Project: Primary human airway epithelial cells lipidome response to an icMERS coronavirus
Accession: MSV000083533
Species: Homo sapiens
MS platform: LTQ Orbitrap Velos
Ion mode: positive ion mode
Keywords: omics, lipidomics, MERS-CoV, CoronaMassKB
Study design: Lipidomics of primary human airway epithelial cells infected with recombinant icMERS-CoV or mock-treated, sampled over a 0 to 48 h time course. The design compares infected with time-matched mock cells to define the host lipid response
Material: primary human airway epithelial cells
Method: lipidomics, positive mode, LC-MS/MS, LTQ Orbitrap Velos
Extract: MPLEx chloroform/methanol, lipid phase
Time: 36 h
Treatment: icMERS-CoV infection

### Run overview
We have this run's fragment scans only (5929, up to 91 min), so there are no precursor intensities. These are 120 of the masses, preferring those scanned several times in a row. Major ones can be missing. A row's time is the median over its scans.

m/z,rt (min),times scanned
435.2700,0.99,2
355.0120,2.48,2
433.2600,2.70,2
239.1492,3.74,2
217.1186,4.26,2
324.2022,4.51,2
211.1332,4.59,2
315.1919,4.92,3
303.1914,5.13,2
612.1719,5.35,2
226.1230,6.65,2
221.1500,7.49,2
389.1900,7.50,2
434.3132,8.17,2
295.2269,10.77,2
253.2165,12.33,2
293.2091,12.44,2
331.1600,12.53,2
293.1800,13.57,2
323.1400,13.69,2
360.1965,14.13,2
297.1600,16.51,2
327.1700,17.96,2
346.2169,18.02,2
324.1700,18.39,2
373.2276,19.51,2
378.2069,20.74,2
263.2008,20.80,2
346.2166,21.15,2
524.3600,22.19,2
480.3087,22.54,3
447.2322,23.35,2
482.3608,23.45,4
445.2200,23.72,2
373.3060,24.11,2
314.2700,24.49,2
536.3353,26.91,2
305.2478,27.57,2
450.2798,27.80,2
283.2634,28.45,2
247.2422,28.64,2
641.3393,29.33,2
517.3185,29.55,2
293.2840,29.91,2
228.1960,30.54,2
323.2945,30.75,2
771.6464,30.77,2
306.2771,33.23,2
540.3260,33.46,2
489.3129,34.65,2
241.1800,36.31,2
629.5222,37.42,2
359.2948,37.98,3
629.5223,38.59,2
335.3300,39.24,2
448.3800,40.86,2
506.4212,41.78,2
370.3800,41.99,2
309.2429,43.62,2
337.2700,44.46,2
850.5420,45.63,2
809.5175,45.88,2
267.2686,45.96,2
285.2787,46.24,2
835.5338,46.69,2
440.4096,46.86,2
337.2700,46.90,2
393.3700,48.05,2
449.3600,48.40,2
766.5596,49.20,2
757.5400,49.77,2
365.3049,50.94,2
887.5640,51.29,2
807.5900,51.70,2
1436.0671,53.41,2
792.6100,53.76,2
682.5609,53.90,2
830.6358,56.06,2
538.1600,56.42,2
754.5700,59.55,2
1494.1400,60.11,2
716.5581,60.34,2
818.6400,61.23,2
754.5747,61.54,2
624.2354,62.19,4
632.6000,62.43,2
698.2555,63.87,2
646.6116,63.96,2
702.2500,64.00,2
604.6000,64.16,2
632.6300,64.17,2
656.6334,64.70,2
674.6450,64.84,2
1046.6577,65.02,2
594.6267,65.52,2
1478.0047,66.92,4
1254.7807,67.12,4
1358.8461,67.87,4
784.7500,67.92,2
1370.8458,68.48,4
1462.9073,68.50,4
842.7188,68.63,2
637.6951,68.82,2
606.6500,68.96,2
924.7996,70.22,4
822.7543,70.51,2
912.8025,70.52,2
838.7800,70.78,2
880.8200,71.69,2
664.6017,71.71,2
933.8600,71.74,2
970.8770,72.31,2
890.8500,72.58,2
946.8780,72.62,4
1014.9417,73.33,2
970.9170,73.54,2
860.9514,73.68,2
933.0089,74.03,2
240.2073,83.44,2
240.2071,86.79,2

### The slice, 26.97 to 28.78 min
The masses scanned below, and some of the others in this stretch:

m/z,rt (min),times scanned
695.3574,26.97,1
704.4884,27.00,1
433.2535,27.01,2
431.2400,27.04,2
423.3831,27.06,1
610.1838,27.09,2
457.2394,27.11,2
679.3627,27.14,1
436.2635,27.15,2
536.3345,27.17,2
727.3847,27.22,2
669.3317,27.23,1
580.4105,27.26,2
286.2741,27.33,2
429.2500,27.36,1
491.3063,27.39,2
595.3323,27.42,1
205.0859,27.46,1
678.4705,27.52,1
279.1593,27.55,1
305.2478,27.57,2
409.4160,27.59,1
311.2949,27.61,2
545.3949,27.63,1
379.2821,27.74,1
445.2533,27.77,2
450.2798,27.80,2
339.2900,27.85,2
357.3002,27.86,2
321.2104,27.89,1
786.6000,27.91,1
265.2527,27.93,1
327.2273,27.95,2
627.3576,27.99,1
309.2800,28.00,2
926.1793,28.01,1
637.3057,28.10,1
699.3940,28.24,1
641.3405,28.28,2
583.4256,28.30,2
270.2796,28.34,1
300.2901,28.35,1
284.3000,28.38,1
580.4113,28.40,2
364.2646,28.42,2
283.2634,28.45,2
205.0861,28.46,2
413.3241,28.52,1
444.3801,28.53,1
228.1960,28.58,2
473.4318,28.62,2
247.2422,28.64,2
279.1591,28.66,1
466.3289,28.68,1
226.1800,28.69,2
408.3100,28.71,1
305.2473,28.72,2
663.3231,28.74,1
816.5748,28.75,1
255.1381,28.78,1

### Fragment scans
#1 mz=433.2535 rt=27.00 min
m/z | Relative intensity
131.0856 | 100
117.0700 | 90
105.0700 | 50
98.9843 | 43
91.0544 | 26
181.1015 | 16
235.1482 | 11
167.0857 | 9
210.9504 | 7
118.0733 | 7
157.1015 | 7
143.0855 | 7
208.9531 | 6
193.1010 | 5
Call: By mass alone: 157.1015 C12H13+, 143.0855 C11H11+, 131.0856 C10H11+, 117.0700 C9H9+, 105.0700 C8H9+, 91.0544 C7H7+. Possible markers: 91.0544 (benzyl or tropylium). Formula candidates: C20H37N2O8+ 0.21. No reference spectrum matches.

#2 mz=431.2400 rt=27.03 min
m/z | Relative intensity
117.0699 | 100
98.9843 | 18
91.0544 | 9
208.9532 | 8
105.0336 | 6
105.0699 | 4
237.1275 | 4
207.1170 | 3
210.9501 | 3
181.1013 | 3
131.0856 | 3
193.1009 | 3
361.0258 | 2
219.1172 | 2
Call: By mass alone: 117.0699 C9H9+, 91.0544 C7H7+. Formula candidates: C18H40O9P+ 0.15. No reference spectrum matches.

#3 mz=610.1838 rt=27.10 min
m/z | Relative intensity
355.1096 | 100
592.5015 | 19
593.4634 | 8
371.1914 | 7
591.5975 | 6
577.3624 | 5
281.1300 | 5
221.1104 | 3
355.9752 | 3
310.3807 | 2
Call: Reads as siloxane background ion. A better scan would help confirm this.

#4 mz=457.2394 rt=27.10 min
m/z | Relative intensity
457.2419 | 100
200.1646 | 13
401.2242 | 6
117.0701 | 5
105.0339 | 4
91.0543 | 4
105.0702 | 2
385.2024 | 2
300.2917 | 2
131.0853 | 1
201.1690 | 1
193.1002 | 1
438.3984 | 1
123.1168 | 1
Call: By mass alone: 131.0853 C10H11+, 123.1168 C9H15+, 117.0701 C9H9+, 105.0702 C8H9+, 91.0543 C7H7+. Possible markers: 91.0543 (benzyl or tropylium). Formula: undetermined. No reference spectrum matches.

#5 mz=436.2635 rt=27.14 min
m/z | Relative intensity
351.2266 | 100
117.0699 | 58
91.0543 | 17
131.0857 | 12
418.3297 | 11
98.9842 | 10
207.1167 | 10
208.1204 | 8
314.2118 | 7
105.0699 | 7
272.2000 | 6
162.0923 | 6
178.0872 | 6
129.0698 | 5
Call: By mass alone: 131.0857 C10H11+, 117.0699 C9H9+, 105.0699 C8H9+, 91.0543 C7H7+. Possible markers: 91.0543 (benzyl or tropylium). Formula: undetermined. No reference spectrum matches.

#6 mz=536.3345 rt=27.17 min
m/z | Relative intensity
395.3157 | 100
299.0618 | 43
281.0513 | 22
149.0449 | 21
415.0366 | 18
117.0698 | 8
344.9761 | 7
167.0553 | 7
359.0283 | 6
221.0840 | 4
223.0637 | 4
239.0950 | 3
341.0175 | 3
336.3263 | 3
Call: Neutral losses: C2H8NO4P to 395.3157. By mass alone: 117.0698 C9H9+. Formula: undetermined. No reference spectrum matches.

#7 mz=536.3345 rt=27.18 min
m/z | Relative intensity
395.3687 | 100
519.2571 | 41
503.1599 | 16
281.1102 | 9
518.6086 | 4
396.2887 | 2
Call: Probably PE 21:1, C26H50NO8P, as [M+H]+. A better scan would help confirm this.

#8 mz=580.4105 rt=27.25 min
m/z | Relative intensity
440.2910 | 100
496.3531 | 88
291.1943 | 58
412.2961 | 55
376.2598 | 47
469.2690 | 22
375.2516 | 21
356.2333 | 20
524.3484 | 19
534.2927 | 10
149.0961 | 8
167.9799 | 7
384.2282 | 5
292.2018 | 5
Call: Tentative composition C35H54N3O4+.
Assigned peaks: m/z 149.0961 C10H13O+; m/z 292.2018 C16H26N3O2+; m/z 356.2333 C21H30N3O2+; m/z 376.2598 C21H34N3O3+; m/z 384.2282 C22H30N3O3+; m/z 412.2961 C25H38N3O2+; m/z 440.2910 C26H38N3O3+; m/z 496.3531 C30H46N3O3+ (C5H8O lost); m/z 524.3484 C31H46N3O4+ (C4H8 lost)

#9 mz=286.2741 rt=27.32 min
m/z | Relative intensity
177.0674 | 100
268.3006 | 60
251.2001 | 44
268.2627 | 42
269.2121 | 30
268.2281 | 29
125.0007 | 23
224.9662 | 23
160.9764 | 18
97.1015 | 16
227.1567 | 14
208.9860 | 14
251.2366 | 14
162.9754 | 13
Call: C17H36NO2+; most likely C17H35NO2 as [M+H]+. No structure assigned.

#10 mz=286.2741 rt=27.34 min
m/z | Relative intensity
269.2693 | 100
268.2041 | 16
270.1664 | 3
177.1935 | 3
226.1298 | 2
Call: Tentative composition C17H36NO2+.

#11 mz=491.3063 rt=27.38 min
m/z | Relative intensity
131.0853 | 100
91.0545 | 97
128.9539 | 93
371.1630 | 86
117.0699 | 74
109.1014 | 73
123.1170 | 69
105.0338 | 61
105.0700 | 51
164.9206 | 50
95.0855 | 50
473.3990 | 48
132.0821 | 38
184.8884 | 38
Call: By mass alone: 131.0853 C10H11+, 123.1170 C9H15+, 117.0699 C9H9+, 109.1014 C8H13+, 105.0700 C8H9+, 95.0855 C7H11+, 91.0545 C7H7+. Possible markers: 91.0545 (benzyl or tropylium). Formula: undetermined. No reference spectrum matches.

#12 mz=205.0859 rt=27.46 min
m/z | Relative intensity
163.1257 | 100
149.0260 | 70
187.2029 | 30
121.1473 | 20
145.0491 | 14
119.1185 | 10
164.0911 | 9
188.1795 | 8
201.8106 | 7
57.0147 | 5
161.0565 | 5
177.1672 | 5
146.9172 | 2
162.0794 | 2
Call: Tentative composition C12H13O3+. A better scan would help confirm this. Some main peaks are unassigned, so the spectrum may be mixed.

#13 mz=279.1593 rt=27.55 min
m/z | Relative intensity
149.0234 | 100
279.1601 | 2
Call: [M+H]+ of C16H22O4; a weak lead is Dibutyl phthalate, CCCCOC(=O)c1ccccc1C(=O)OCCCC or something close to it. Class: Benzene and substituted derivatives.
Assigned peaks: m/z 149.0234 C8H5O3+; m/z 279.1601 C16H23O4+ (precursor)

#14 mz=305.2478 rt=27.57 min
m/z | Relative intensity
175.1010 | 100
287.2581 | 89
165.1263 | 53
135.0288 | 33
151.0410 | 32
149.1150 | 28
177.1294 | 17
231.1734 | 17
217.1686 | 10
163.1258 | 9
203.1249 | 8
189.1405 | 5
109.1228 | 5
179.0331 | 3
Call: Tentative composition C20H33O2+. A better scan would help confirm this. Some main peaks are unassigned, so the spectrum may be mixed.

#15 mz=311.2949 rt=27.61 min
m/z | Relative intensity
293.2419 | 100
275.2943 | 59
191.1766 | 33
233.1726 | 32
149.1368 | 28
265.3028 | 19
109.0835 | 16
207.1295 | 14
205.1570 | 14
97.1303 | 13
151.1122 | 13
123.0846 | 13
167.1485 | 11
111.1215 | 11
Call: Tentative composition C20H39O2+. Some main peaks are unassigned, so the spectrum may be mixed.

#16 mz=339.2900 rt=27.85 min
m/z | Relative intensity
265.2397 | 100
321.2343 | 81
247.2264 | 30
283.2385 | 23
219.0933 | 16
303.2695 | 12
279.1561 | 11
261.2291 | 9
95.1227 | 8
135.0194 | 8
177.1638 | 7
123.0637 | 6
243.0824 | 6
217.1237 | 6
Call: Ion formula C21H39O3+; adduct and structure open. A better scan would help confirm this. Some main peaks are unassigned, so the spectrum may be mixed.

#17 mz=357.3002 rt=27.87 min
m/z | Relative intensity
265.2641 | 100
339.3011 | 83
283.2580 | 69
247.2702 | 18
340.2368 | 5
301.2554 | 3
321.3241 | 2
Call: Ion formula C21H41O4+; adduct and structure open. A better scan would help confirm this. Some main peaks are unassigned, so the spectrum may be mixed.

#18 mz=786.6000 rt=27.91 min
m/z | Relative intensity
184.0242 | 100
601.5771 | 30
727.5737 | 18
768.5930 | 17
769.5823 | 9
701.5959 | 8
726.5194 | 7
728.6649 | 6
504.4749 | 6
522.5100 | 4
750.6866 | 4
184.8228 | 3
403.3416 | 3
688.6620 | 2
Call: Tentative composition C44H85NO8P+. Class: Glycerophospholipids.
Assigned peaks: m/z 184.0242 C7H6NO5+; m/z 504.4749 C33H62NO2+; m/z 601.5771 C37H77O5+; m/z 768.5930 C44H83NO7P+ (H2O lost)

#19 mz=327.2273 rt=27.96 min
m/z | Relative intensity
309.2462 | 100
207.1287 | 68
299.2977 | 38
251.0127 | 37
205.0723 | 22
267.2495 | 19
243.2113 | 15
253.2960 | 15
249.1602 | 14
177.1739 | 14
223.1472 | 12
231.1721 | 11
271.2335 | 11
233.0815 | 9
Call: Tentative composition C20H32NaO2+. This ion alone may not settle the call.

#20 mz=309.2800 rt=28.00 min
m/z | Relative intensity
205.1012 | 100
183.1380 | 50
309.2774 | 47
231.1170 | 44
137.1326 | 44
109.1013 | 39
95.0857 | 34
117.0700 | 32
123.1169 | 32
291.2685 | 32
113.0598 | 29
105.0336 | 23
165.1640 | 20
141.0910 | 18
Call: Tentative composition C20H37O2+.
Assigned peaks: m/z 95.0857 C7H11+; m/z 109.1013 C8H13+; m/z 113.0598 C6H9O2+; m/z 117.0700 C9H9+; m/z 123.1169 C9H15+; m/z 137.1326 C10H17+; m/z 141.0910 C8H13O2+; m/z 165.1640 C12H21+; m/z 183.1380 C11H19O2+; m/z 291.2685 C20H35O+ (H2O lost); m/z 309.2774 C20H37O2+ (precursor)

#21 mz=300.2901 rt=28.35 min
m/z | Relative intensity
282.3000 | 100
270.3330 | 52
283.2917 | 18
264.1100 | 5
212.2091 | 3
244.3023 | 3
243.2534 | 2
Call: Ion formula C18H38NO2+; adduct and structure open. Some main peaks are unassigned, so the spectrum may be mixed.

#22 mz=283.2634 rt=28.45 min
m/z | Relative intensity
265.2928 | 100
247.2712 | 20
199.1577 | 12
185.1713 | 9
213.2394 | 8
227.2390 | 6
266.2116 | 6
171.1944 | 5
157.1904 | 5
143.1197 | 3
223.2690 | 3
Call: Ion formula C18H35O2+; adduct and structure open. A better scan would help confirm this. Some main peaks are unassigned, so the spectrum may be mixed.

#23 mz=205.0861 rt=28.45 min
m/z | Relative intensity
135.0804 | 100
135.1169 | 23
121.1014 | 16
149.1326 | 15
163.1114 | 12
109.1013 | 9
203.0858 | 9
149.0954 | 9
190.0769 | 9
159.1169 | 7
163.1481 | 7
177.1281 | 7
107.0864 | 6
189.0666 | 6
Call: Tentative composition C12H13O3+.
Assigned peaks: m/z 107.0864 C8H11+ (C4H2O3 lost); m/z 121.1014 C9H13+ (C3O3 lost); m/z 135.0804 C9H11O+ (C3H2O2 lost); m/z 149.0954 C10H13O+ (C2O2 lost)

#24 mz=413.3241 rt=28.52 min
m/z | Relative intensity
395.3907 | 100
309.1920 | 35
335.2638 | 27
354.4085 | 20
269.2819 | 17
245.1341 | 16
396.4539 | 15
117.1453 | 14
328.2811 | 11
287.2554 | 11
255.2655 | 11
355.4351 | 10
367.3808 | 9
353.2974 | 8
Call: Tentative composition C22H46NaO5+. This ion alone may not settle the call.

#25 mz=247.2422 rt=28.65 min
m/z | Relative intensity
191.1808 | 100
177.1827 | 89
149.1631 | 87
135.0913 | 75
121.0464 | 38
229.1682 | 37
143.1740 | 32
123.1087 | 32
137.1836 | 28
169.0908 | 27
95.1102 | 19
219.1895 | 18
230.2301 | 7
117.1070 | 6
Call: Ion formula C18H31+; adduct and structure open. A better scan would help confirm this. Some main peaks are unassigned, so the spectrum may be mixed.

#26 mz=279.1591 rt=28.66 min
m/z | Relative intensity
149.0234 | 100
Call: C16H23O4+; most likely C16H22O4 as [M+H]+. No structure assigned.
Assigned peaks: m/z 149.0234 C8H5O3+

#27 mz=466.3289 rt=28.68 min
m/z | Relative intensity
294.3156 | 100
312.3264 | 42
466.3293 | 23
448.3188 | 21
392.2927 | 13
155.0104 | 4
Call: C23H49NO6P+; most likely C23H48NO6P as [M+H]+. No structure assigned. Class: Glycerophospholipids.
Assigned peaks: m/z 155.0104 C3H8O5P+; m/z 294.3156 C20H40N+; m/z 312.3264 C20H42NO+; m/z 392.2927 C20H43NO4P+ (C3H6O2 lost); m/z 448.3188 C23H47NO5P+ (H2O lost); m/z 466.3293 C23H49NO6P+ (precursor)

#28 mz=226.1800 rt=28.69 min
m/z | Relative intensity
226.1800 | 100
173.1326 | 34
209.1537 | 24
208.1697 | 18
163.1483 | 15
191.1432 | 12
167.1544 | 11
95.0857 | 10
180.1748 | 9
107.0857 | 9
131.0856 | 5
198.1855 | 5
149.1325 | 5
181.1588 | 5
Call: Ion formula C13H24NO2+; adduct and structure open.
Assigned peaks: m/z 95.0857 C7H11+; m/z 107.0857 C8H11+; m/z 131.0856 C10H11+; m/z 149.1325 C11H17+ (C2H7NO2 lost); m/z 163.1483 C12H19+ (CH5NO2 lost); m/z 173.1326 C13H17+ (2 H2O + NH3 lost); m/z 180.1748 C12H22N+ (CH2O2 lost); m/z 181.1588 C12H21O+ (CH3NO lost); m/z 191.1432 C13H19O+ (H2O + NH3 lost); m/z 198.1855 C12H24NO+ (CO lost); m/z 208.1697 C13H22NO+ (H2O lost); m/z 209.1537 C13H21O2+ (NH3 lost); m/z 226.1800 C13H24NO2+ (precursor)

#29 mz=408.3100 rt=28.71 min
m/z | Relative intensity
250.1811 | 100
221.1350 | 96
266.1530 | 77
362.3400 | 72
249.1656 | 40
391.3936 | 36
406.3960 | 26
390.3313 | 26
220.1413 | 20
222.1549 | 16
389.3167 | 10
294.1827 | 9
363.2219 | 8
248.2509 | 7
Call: Tentative composition C24H42NO4+. Some main peaks are unassigned, so the spectrum may be mixed.

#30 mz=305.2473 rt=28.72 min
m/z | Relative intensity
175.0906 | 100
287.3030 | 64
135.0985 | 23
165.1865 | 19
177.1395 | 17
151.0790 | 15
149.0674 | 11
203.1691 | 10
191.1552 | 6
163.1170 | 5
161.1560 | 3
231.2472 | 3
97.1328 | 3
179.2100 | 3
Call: Ion formula C20H33O2+; adduct and structure open. A better scan would help confirm this. Some main peaks are unassigned, so the spectrum may be mixed.

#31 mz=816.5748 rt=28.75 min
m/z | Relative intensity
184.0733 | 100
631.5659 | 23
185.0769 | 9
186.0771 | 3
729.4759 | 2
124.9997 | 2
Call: Lipid PS 38:2 (C44H82NO10P, [M+H]+); chains and positions are not fixed.
Assigned peaks: m/z 184.0733 C5H15NO4P+; m/z 631.5659 C41H75O4+

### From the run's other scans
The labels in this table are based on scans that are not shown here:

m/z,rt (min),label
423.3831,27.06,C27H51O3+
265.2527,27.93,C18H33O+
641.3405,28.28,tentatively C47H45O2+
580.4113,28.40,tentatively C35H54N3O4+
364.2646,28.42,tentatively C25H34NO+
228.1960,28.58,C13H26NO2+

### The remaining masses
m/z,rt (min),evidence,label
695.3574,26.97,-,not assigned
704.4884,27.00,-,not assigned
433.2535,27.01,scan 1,not assigned
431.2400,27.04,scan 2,not assigned
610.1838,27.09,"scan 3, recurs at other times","probably a siloxane background ion (perhaps background, or a peak's tail)"
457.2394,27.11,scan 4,not assigned
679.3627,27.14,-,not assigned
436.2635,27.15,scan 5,not assigned
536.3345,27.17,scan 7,"likely PE 21:1, C26H50NO8P [M+H]+"
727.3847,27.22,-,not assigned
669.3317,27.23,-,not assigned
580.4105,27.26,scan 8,tentatively C35H54N3O4+
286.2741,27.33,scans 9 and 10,probably C17H35NO2 [M+H]+
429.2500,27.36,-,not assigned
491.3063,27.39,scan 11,not assigned
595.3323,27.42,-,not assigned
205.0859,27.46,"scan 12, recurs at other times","tentatively C12H13O3+ (the spectrum may be mixed) (perhaps background, or a peak's tail)"
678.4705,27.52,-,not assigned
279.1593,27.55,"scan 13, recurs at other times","tentatively Dibutyl phthalate or an isomer, C16H22O4 [M+H]+, usually a lab contaminant (perhaps background, or a peak's tail)"
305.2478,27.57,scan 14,tentatively C20H33O2+ (the spectrum may be mixed)
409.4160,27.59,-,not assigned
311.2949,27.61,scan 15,tentatively C20H39O2+ (the spectrum may be mixed)
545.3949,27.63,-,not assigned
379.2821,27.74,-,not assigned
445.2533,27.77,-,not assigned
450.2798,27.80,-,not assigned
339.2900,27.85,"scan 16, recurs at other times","probably C21H39O3+ (the spectrum may be mixed) (perhaps background, or a peak's tail)"
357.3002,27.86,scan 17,probably C21H41O4+ (the spectrum may be mixed)
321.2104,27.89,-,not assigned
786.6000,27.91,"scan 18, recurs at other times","tentatively C44H85NO8P+ (perhaps background, or a peak's tail)"
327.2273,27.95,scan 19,tentatively C20H32NaO2+
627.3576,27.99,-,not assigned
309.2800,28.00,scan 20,tentatively C20H37O2+
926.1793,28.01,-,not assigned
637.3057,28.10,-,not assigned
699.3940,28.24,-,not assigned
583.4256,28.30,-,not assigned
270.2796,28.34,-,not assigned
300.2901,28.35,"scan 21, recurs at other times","probably C18H38NO2+ (the spectrum may be mixed) (perhaps background, or a peak's tail)"
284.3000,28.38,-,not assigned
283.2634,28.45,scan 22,probably C18H35O2+ (the spectrum may be mixed)
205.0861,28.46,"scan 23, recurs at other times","tentatively C12H13O3+ (perhaps background, or a peak's tail)"
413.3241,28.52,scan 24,tentatively C22H46NaO5+
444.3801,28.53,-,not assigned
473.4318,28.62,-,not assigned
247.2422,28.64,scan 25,probably C18H31+ (the spectrum may be mixed)
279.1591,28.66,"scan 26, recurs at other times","probably C16H22O4 [M+H]+ (perhaps background, or a peak's tail)"
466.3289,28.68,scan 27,probably C23H48NO6P [M+H]+
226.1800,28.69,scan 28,C13H24NO2+
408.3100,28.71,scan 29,tentatively C24H42NO4+ (the spectrum may be mixed)
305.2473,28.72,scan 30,probably C20H33O2+ (the spectrum may be mixed)
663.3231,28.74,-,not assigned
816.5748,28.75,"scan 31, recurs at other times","PS 38:2, C44H82NO10P [M+H]+ (perhaps background, or a peak's tail)"
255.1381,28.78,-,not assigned